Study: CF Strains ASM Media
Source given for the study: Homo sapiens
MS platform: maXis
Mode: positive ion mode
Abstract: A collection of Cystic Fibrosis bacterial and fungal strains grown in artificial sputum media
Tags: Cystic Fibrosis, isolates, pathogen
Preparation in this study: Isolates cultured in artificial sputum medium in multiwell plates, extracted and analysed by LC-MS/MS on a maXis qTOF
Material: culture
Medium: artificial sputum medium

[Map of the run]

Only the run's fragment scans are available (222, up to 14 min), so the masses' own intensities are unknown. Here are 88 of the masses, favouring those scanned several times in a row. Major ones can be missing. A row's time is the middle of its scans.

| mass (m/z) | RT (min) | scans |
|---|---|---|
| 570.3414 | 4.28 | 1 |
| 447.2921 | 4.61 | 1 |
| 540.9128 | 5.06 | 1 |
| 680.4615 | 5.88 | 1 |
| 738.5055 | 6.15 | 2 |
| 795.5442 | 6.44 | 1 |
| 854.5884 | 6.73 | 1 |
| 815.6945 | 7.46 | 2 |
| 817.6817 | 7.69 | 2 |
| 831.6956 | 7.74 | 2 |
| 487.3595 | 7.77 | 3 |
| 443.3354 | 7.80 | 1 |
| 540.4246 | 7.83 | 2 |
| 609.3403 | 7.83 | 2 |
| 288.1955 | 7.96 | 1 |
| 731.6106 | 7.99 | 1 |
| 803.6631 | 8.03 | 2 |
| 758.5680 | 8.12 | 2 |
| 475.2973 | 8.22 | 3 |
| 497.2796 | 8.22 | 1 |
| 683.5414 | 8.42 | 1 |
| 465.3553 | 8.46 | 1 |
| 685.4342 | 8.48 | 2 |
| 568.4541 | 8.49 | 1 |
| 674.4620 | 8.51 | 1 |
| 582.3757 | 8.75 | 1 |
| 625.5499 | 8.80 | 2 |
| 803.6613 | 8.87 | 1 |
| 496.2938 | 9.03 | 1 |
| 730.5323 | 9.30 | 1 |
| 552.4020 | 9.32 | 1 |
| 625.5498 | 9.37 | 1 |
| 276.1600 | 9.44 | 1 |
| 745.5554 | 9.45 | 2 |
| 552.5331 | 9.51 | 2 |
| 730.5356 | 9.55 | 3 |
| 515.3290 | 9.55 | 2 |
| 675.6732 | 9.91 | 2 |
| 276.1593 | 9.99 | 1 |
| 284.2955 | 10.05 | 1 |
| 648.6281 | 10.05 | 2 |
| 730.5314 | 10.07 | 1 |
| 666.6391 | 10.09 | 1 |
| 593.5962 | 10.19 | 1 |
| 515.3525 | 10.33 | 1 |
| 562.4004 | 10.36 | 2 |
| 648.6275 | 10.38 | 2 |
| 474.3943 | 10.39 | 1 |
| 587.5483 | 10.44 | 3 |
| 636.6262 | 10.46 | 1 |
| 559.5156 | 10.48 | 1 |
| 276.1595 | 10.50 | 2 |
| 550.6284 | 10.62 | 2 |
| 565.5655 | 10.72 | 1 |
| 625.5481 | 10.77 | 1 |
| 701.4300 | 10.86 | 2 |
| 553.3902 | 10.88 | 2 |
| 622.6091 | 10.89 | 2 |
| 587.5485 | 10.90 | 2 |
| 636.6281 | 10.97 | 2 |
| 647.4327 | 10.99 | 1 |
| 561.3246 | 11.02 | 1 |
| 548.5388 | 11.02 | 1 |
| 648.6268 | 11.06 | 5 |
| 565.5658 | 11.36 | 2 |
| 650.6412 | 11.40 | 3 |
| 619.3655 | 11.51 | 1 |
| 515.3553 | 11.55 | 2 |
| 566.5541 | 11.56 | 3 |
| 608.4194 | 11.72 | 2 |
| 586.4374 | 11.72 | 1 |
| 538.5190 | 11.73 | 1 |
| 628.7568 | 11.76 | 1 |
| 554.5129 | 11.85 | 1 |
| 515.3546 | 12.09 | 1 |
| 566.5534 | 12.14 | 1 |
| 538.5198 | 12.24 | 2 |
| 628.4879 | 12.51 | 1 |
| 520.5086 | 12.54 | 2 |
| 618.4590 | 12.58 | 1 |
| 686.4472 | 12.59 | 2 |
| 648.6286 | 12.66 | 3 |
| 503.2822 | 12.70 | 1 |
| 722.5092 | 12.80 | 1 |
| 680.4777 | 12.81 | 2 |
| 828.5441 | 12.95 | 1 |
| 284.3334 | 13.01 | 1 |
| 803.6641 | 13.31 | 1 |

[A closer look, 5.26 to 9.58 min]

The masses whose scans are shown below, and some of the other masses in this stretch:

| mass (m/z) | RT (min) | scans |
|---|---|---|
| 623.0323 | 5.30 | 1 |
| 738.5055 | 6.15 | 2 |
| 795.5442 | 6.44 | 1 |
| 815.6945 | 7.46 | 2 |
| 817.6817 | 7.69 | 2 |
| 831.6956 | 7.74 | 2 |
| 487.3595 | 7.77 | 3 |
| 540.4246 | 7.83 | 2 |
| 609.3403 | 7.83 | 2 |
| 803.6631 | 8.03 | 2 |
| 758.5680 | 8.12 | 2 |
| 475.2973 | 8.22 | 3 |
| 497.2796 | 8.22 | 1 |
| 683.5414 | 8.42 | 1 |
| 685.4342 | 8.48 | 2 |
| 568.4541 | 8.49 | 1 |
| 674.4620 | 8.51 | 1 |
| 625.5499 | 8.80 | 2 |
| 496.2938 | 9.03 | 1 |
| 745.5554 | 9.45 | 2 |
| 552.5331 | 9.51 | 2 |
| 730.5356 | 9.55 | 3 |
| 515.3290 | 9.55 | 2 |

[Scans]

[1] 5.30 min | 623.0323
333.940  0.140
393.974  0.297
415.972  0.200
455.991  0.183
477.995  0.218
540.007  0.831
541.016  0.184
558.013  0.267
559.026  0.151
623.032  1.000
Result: Unassigned.

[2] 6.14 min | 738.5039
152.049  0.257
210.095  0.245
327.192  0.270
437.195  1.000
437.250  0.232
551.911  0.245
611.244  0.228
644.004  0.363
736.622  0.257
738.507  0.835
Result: Ion formula probably C41H73NO8P+. This scan alone may not settle the call.

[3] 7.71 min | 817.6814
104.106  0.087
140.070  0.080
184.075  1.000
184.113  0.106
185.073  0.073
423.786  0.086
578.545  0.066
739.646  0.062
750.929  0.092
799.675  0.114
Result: Ion formula probably C46H94N2O7P+.
Fragment ions:
m/z 799.675 C46H92N2O6P+ loss of H2O
m/z 184.113 C13H14N+
m/z 140.070 C7H10NO2+
m/z 104.106 C5H14NO+

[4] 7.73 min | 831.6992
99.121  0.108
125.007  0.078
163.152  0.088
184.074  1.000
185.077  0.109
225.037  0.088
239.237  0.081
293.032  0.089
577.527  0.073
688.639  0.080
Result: Ion formula probably C47H96N2O7P+. This scan alone may not settle the call.
Fragment ions:
m/z 688.639 C41H87NO4P+
m/z 577.527 C36H69N2O3+
m/z 239.237 C16H31O+
m/z 184.074 C5H15NO4P+

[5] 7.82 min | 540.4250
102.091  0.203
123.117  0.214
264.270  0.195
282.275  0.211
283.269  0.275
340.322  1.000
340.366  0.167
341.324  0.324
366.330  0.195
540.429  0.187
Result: Ion formula probably C31H58NO6+. This scan alone may not settle the call.
Fragment ions:
m/z 540.429 C31H58NO6+ precursor
m/z 340.322 C21H42NO2+
m/z 264.270 C18H34N+
m/z 123.117 C9H15+
m/z 102.091 C5H12NO+

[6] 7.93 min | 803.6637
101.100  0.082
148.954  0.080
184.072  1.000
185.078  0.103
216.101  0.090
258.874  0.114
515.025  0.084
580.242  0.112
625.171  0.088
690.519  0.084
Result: Ion formula probably C45H92N2O7P+.
Fragment ions:
m/z 184.072 C5H15NO4P+

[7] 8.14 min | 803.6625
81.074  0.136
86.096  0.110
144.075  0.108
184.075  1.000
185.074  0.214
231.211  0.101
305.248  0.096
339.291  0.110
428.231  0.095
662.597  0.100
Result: Ion formula probably C45H92N2O7P+.
Fragment ions:
m/z 305.248 C20H33O2+
m/z 231.211 C17H27+
m/z 86.096 C5H12N+

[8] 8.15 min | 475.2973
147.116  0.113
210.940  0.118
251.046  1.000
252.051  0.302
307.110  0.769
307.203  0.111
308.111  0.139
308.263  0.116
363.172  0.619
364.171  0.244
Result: Ion formula probably C28H44O4P+. Likely class: Organic phosphoric acids and derivatives.
Chance of each structure for C28H43O4P [M+H]+:
CC(C)(C)CC(C)(C)c1ccc(OP(=O)(O)Oc2ccc(C(C)(C)CC(C)(C)C)cc2)cc1 0.20
bis(4-tert-butylphenyl) 2-ethylhexyl phosphate, CCCCC(CC)COP(=O)(Oc1ccc(C(C)(C)C)cc1)Oc1ccc(C(C)(C)C)cc1 0.06
bis(2,4-ditert-butylphenyl) hydrogen phosphate, CC(C)(C)c1ccc(OP(=O)(O)Oc2ccc(C(C)(C)C)cc2C(C)(C)C)c(C(C)(C)C)c1 0.03
not listed 0.71
Fragment ions:
m/z 363.172 C20H28O4P+
m/z 307.203 C15H32O4P+
m/z 307.110 C16H20O4P+
m/z 251.046 C12H12O4P+
m/z 147.116 C11H15+

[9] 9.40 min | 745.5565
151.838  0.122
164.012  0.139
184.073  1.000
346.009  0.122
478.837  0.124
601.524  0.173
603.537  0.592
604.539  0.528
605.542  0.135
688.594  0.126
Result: Ion formula probably C40H78N2O8P+. This scan alone may not settle the call.

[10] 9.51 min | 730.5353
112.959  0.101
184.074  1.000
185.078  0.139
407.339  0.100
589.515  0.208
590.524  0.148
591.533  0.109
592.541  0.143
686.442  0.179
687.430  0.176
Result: Ion formula probably C40H77NO8P+. Likely class: Glycerophospholipids.
Fragment ions:
m/z 591.533 C38H71O4+
m/z 590.524 C34H73NO4P+
m/z 589.515 C38H69O4+
m/z 184.074 C5H15NO4P+

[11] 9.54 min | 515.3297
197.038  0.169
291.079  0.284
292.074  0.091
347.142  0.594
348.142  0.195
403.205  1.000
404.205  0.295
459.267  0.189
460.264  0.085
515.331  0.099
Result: C31H48O4P+; most likely C31H47O4P as [M+H]+. No structure assigned.
Chance of each structure for C31H47O4P [M+H]+:
CC(=O)CP(=O)(Oc1ccc(C(C)(C)C)cc1C(C)(C)C)Oc1ccc(C(C)(C)C)cc1C(C)(C)C (in silico) 0.06
CC(C)(C)c1cc2c(c(C(C)(C)C)c1)OP(=O)(O)Oc1c(cc(C(C)(C)C)cc1C(C)(C)C)CCC2 0.06
not listed 0.88
Fragment ions:
m/z 515.331 C31H48O4P+ precursor
m/z 459.267 C27H40O4P+ loss of C4H8
m/z 403.205 C23H32O4P+
m/z 347.142 C19H24O4P+
m/z 291.079 C15H16O4P+

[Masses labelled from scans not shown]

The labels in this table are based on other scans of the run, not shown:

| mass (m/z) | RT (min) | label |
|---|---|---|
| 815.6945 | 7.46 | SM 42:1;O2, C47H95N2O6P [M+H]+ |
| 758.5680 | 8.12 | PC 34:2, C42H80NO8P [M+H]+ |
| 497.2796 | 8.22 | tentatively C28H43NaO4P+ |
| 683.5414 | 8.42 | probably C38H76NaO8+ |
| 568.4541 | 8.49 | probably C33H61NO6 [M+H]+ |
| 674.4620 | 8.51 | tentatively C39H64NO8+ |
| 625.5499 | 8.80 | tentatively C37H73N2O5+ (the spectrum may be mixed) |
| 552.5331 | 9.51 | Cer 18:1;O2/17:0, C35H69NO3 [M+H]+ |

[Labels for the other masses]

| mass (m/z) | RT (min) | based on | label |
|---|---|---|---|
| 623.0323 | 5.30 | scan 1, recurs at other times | unknown (perhaps background, or a peak's tail) |
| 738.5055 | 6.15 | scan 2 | tentatively C41H73NO8P+ |
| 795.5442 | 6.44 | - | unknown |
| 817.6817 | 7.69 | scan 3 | tentatively C46H94N2O7P+ |
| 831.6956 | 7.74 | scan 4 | tentatively C47H96N2O7P+ |
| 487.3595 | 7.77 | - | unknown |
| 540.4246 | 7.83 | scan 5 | tentatively C31H58NO6+ |
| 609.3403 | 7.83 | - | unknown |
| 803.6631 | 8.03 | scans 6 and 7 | tentatively C45H92N2O7P+ |
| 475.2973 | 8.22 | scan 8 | tentatively C28H44O4P+ |
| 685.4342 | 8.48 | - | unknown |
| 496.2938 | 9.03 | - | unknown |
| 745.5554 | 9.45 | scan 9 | tentatively C40H78N2O8P+ |
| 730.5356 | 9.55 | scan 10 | tentatively C40H77NO8P+ |
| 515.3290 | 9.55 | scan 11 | probably C31H47O4P [M+H]+ |